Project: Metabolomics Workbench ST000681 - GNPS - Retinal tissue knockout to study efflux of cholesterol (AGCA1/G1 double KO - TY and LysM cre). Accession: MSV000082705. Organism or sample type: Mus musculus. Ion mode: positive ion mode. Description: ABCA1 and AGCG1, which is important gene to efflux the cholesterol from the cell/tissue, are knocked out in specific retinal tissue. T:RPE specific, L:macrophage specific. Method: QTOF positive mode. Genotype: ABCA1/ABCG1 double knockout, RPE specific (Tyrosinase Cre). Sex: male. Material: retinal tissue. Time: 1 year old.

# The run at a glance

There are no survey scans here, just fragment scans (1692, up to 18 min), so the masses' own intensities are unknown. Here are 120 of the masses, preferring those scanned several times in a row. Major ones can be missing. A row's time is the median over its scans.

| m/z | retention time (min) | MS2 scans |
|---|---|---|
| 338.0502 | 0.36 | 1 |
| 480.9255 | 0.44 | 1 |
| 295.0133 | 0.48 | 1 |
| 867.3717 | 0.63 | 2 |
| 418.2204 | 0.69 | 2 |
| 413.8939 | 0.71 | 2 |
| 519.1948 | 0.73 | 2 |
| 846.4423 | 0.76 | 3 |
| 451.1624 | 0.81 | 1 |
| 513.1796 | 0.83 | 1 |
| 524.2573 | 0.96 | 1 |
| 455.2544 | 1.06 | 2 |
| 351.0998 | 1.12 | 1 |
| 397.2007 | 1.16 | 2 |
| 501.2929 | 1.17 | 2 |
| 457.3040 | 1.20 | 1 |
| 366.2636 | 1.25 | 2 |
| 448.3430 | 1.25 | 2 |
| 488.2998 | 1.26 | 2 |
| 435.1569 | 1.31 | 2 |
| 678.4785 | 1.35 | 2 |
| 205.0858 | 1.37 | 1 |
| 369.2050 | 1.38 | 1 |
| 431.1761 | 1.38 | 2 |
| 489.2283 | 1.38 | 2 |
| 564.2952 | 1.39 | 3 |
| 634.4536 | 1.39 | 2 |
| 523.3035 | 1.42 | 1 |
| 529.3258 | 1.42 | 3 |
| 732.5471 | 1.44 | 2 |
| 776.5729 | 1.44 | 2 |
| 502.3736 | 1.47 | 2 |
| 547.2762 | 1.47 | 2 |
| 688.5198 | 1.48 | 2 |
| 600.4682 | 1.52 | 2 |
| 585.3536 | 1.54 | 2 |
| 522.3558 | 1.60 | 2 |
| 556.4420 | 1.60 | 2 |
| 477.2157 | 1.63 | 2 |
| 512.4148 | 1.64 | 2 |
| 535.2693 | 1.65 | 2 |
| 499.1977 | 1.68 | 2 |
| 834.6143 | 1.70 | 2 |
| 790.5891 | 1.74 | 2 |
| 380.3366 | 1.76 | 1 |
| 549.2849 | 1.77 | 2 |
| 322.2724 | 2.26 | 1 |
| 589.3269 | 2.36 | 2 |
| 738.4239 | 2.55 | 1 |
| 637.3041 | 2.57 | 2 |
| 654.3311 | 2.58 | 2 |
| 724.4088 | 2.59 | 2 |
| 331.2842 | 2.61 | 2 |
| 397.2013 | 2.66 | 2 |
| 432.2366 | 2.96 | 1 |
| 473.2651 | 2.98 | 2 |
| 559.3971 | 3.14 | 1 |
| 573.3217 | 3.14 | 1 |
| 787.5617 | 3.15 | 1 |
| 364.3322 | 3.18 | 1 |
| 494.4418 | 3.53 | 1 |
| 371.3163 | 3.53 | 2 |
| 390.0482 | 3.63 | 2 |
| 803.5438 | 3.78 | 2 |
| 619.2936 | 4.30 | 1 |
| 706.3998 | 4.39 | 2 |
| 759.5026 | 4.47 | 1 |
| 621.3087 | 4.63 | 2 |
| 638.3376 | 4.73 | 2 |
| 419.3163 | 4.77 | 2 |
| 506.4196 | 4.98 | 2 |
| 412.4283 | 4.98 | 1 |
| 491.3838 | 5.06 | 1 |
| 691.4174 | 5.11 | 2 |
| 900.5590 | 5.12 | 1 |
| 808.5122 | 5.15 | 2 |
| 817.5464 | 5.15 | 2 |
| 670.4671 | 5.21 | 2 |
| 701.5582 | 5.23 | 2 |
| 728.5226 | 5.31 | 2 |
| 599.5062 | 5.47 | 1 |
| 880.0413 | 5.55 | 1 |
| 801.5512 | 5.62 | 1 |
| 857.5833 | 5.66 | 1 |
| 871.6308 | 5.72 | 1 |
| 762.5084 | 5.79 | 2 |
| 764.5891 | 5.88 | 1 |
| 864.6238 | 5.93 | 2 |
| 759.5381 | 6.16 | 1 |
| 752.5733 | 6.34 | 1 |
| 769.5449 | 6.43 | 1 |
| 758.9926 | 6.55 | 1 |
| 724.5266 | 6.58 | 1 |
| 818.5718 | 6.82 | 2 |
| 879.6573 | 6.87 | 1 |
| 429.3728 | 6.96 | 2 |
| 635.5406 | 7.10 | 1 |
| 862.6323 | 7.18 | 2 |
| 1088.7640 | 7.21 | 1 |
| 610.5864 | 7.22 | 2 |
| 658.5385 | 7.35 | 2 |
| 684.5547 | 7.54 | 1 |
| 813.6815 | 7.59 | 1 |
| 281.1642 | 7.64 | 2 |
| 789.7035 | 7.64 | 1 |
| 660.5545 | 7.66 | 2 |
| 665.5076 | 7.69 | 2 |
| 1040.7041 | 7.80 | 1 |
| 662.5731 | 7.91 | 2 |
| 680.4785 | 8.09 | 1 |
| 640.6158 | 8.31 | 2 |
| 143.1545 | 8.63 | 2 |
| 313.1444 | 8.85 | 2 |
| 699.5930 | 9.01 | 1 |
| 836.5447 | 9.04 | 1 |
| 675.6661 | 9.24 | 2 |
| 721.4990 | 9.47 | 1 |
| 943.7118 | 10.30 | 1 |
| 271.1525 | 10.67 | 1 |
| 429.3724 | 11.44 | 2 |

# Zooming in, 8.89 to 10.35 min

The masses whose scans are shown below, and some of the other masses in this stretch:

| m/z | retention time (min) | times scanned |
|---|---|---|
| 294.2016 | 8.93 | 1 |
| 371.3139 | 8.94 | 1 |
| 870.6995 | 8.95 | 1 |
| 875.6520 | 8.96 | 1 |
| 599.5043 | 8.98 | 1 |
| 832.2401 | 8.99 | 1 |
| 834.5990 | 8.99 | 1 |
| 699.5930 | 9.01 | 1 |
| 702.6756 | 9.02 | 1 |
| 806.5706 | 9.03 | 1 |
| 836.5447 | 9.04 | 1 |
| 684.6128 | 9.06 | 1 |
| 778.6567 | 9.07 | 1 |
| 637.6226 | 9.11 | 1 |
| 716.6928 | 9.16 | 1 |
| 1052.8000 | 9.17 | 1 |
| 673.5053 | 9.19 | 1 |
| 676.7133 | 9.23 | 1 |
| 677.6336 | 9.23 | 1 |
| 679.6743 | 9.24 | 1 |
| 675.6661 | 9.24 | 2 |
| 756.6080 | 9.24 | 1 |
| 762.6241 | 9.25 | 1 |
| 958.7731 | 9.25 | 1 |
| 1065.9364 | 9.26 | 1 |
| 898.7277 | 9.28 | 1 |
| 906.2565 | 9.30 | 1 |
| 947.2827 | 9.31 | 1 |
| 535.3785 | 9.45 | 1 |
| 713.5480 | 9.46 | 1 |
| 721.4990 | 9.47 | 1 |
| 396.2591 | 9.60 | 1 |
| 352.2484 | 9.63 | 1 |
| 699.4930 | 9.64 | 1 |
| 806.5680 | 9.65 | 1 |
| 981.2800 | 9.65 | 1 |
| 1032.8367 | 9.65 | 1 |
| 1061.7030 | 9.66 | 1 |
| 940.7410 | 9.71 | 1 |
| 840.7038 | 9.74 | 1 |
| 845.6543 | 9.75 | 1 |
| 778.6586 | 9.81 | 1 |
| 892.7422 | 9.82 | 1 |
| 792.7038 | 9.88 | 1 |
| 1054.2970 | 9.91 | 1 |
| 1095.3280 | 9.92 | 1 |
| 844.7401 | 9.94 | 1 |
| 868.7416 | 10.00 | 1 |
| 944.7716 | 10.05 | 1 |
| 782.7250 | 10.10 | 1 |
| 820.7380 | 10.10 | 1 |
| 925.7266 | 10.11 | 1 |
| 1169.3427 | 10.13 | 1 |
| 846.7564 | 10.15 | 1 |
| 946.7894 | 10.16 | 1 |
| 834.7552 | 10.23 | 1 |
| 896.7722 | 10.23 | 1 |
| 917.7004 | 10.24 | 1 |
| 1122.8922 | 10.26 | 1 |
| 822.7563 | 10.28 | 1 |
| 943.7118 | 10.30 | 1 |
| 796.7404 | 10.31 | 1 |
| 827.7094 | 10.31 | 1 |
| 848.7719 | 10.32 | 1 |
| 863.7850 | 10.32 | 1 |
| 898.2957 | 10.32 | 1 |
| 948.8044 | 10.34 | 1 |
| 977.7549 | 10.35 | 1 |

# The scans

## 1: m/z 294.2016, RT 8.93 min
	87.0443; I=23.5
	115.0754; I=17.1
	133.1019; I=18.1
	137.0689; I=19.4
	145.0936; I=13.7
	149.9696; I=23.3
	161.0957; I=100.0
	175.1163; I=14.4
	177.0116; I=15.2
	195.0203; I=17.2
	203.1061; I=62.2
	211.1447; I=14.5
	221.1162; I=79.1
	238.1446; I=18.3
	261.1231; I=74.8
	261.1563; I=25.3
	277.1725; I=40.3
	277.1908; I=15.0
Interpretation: By mass alone: 133.1019 C10H13+, 87.0443 C4H7O2+.

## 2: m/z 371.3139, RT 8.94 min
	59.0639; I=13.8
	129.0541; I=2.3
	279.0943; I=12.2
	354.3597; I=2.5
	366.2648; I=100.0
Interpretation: Tentative composition C22H43O4+. Some main peaks are unassigned, so the spectrum may be mixed.

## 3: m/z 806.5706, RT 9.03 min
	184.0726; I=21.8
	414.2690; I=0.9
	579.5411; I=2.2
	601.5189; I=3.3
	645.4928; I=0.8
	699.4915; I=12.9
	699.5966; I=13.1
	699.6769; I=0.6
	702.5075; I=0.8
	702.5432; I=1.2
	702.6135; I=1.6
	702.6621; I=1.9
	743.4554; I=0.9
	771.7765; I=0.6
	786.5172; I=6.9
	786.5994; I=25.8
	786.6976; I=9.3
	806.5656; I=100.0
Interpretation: Peaks explained: 699.5966 C45H79O5+, 601.5189 C39H69O4+, 579.5411 C37H71O4+, 184.0726 C5H15NO4P+. Level 3: PC 38:6 | C46H80NO8P | [M+H]+.

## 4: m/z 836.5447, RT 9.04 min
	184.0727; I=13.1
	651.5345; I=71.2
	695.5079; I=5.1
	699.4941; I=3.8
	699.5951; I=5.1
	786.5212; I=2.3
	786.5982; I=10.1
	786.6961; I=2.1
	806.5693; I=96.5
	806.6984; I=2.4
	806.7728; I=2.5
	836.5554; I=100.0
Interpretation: Fragments are those of a phosphatidylserine. Mass fits PS 40:6, C46H78NO10P, as [M+H]+.

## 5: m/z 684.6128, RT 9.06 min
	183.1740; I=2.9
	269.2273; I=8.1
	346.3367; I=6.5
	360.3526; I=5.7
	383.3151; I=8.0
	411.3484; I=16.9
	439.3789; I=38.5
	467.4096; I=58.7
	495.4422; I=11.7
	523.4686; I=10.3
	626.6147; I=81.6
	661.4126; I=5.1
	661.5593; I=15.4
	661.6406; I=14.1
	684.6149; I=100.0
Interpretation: The ion is C41H82NO6+. (p = 1.00) Likely class: Glycerolipids.

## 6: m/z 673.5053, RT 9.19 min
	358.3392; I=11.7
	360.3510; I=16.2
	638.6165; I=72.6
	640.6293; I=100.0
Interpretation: Reads as inorganic or metal-containing ion. A better scan would help confirm this. (p = 0.77)

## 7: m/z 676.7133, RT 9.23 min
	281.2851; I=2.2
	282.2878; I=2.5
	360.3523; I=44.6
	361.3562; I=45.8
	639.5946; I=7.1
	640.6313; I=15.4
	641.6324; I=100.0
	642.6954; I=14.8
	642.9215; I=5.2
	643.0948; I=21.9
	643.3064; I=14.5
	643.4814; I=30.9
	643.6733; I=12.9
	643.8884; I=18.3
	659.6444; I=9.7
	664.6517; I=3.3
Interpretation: Reads as inorganic or metal-containing ion. (p = 0.80)

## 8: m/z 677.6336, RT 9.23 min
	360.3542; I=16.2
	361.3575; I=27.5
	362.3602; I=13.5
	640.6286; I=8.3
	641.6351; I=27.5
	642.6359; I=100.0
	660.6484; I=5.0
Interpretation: Reads as inorganic or metal-containing ion. (p = 0.80)

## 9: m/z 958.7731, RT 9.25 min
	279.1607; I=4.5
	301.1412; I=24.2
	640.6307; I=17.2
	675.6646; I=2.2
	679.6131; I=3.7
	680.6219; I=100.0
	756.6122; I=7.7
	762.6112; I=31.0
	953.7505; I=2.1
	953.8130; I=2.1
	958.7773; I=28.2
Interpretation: Tentative composition C56H105NNaO9+. This ion alone may not settle the call. (p = 0.57)

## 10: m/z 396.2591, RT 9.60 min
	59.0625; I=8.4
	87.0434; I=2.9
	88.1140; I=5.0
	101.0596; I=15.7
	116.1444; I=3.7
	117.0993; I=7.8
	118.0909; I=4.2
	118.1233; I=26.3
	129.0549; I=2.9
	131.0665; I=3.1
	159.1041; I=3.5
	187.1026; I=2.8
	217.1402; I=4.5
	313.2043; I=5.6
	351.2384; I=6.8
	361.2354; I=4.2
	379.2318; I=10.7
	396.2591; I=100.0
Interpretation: Tentative formulas, best first: C18H38NO8+, score 0.57. Under C18H38NO8+: fragment formulas: 379.2318 C18H35O8+, 351.2384 C17H35O7+, 313.2043 C17H29O5+, 129.0549 C6H9O3+, 101.0596 C5H9O2+, 87.0434 C4H7O2+. Mass differences fit NH3 to 379.2318, CH3NO to 351.2384.

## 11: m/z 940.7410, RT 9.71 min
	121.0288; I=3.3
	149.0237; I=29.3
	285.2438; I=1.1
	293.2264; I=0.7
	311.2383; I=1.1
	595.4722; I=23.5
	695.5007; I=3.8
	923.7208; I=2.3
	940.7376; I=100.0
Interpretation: Fragments: 695.5007 C47H67O4+, 595.4722 C39H63O4+, 149.0237 C8H5O3+, 121.0288 C7H5O2+. Lipid: TG 58:12 (C61H94O6, [M+NH4]+).

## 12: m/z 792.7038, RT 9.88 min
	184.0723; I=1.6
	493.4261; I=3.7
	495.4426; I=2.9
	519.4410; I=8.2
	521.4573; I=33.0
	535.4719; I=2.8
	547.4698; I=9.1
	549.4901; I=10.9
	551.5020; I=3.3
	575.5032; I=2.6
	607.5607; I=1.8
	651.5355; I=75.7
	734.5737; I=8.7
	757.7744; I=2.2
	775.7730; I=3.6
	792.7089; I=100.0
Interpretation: Level 3: TG 46:2 | C49H90O6 | [M+NH4]+. Only the total of carbons and double bonds is known.

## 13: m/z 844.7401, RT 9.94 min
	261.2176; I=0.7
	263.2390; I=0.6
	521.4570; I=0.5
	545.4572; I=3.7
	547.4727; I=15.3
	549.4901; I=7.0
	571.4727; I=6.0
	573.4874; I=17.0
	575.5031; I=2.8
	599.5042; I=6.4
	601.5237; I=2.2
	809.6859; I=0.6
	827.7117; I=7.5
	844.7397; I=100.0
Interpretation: Peaks explained: 827.7117 C53H95O6+, 573.4874 C37H65O4+, 549.4901 C35H65O4+, 547.4727 C35H63O4+. Level 3: TG 50:4 | C53H94O6 | [M+NH4]+.

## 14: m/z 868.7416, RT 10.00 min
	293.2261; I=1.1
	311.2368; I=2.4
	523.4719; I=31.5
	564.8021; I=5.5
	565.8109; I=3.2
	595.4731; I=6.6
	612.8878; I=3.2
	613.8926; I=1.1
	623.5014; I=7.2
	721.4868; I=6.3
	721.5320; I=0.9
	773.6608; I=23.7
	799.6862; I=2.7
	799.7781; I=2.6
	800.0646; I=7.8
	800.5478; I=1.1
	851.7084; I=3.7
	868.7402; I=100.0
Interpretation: Fragments: 773.6608 C49H89O6+, 623.5014 C41H67O4+, 595.4731 C39H63O4+, 523.4719 C33H63O4+. [M+NH4]+ of TG 52:6, C55H94O6 (rule-based lipid annotation).

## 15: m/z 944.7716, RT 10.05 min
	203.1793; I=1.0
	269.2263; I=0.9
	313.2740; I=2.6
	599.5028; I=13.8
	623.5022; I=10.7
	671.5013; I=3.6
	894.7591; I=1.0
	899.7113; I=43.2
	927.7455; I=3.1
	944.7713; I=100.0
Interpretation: Lipid: TG 58:10 (C61H98O6, [M+NH4]+).

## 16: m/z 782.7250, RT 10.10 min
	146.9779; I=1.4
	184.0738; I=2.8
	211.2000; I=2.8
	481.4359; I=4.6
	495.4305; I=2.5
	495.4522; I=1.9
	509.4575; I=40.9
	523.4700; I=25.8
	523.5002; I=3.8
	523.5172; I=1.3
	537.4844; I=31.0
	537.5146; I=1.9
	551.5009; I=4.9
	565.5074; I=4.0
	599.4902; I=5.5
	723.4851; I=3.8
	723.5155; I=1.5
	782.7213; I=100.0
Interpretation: [M+NH4]+ of TG 45:0, C48H92O6 (rule-based lipid annotation).

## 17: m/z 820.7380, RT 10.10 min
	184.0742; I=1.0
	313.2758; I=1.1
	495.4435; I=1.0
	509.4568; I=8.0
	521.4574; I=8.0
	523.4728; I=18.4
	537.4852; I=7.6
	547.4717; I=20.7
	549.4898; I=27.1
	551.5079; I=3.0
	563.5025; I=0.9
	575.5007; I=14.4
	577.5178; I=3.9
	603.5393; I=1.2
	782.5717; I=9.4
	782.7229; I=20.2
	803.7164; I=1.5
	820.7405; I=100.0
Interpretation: The ion is C51H98NO6+. (p = 0.99) Likely class: Glycerolipids.

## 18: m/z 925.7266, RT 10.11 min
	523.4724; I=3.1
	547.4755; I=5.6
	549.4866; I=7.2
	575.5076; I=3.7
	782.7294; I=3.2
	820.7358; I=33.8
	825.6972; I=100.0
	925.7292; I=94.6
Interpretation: Tentative composition C59H98NaO6+.

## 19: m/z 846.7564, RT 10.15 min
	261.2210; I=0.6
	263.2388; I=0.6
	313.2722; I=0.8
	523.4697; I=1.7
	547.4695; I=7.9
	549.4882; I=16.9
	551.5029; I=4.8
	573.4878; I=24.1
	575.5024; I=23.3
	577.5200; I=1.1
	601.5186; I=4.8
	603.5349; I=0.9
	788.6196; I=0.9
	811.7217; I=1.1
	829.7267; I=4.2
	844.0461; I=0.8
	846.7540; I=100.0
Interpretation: triacylglycerol; TG 50:3; C53H96O6; [M+NH4]+.

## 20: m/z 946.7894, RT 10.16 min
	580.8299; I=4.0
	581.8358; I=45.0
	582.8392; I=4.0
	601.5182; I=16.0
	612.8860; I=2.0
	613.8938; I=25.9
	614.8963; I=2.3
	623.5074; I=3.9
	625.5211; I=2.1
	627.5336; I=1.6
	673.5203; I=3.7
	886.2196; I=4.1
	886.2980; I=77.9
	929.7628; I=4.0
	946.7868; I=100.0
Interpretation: Level 3: TG 58:9 | C61H100O6 | [M+NH4]+.

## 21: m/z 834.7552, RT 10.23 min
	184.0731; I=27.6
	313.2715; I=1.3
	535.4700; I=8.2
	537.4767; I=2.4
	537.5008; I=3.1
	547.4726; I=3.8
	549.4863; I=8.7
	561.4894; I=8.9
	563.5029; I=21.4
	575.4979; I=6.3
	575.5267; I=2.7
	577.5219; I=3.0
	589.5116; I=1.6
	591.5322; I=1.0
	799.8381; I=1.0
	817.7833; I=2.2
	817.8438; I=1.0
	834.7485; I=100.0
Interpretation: Formula only (level 4): ion C52H100NO6+; adduct uncertain.

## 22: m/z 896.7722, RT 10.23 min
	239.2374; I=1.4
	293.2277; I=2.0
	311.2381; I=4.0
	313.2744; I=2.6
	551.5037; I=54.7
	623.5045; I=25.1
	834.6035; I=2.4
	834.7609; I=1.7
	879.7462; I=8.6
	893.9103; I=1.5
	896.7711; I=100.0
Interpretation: Peaks explained: 879.7462 C57H99O6+, 623.5045 C41H67O4+, 551.5037 C35H67O4+, 313.2744 C19H37O3+, 311.2381 C22H31O+. Level 3: TG 54:6 | C57H98O6 | [M+NH4]+.

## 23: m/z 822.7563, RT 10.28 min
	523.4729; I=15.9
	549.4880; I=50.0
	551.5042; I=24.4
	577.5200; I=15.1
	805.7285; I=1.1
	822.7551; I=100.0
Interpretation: Fragments: 577.5200 C37H69O4+, 551.5042 C35H67O4+, 549.4880 C35H65O4+, 523.4729 C33H63O4+. Lipid: TG 48:1 (C51H96O6, [M+NH4]+).

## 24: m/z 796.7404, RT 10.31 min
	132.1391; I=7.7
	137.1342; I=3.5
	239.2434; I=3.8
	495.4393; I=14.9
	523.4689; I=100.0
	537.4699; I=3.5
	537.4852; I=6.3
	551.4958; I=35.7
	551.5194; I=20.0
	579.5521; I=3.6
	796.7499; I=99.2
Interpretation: Formula only (level 4): ion C49H98NO6+; adduct uncertain.

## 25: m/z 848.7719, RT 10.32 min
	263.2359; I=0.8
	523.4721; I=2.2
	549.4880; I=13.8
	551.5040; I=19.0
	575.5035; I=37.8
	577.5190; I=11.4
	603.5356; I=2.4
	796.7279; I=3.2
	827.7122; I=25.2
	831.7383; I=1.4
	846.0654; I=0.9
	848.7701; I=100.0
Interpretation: Lipid: TG 50:2 (C53H98O6, [M+NH4]+).

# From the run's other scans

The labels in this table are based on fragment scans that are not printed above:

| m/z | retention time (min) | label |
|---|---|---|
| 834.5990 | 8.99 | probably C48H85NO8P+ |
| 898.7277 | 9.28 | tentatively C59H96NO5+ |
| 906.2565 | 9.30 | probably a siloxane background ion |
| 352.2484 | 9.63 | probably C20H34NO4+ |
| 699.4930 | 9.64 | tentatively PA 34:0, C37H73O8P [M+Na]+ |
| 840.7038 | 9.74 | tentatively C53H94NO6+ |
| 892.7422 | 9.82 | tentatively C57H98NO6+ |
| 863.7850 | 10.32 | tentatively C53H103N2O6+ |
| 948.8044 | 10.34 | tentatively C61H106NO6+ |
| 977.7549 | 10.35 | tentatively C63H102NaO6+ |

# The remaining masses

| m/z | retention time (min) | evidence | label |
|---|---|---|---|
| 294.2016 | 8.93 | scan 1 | unknown |
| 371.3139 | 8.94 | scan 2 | tentatively C22H43O4+ (the spectrum may be mixed) |
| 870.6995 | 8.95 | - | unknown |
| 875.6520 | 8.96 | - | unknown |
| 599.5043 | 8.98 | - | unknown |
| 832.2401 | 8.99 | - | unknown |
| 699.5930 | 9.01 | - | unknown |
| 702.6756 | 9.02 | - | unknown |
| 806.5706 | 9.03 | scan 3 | PC 38:6, C46H80NO8P [M+H]+ |
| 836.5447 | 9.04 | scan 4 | PS 40:6, C46H78NO10P [M+H]+ |
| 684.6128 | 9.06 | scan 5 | C41H82NO6+ |
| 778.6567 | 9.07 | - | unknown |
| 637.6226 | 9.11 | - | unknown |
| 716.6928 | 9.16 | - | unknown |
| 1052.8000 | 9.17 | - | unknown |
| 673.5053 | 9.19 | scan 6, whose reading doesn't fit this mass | unknown |
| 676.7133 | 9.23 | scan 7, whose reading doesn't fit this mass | unknown |
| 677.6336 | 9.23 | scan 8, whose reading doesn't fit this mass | unknown |
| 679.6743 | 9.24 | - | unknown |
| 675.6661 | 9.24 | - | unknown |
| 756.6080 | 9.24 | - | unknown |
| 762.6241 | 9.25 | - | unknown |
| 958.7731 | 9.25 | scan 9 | tentatively C56H105NNaO9+ |
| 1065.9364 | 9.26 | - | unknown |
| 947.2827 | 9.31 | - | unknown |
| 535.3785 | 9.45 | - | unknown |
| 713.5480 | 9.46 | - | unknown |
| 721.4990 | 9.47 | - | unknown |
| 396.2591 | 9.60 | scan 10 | unknown |
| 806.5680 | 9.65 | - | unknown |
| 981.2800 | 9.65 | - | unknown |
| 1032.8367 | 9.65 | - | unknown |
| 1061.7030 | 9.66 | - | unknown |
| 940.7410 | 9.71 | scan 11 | TG 58:12, C61H94O6 [M+NH4]+ |
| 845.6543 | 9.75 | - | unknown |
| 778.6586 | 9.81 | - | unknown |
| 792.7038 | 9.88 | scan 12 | TG 46:2, C49H90O6 [M+NH4]+ |
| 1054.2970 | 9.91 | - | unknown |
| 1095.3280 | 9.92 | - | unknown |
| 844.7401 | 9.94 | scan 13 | TG 50:4, C53H94O6 [M+NH4]+ |
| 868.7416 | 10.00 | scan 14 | TG 52:6, C55H94O6 [M+NH4]+ |
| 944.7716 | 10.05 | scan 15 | TG 58:10, C61H98O6 [M+NH4]+ |
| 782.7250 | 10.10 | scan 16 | TG 45:0, C48H92O6 [M+NH4]+ |
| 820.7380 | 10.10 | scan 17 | C51H98NO6+ |
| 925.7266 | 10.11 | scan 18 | tentatively C59H98NaO6+ |
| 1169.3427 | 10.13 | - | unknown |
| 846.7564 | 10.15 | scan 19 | TG 50:3, C53H96O6 [M+NH4]+ |
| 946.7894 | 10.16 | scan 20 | TG 58:9, C61H100O6 [M+NH4]+ |
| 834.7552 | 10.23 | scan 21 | C52H100NO6+ |
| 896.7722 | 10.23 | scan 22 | TG 54:6, C57H98O6 [M+NH4]+ |
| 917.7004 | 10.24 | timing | probably [M+K]+ of the molecule that gives 896.7722 (TG 54:6) |
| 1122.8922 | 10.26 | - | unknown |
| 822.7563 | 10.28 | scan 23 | TG 48:1, C51H96O6 [M+NH4]+ |
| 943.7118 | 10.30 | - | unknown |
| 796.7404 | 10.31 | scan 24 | C49H98NO6+ |
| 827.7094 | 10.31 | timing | probably [M+Na]+ of the molecule that gives 822.7563 (TG 48:1) |
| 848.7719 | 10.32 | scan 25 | TG 50:2, C53H98O6 [M+NH4]+ |
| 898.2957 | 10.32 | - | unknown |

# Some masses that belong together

- At 10.23 min, 2 masses probably come from one molecule, TG 54:6 (C57H98O6): 896.7722 [M+NH4]+ and 917.7004 [M+K]+.
- At 10.28 min, 2 masses probably come from one molecule, TG 48:1 (C51H96O6): 822.7563 [M+NH4]+ and 827.7094 [M+Na]+.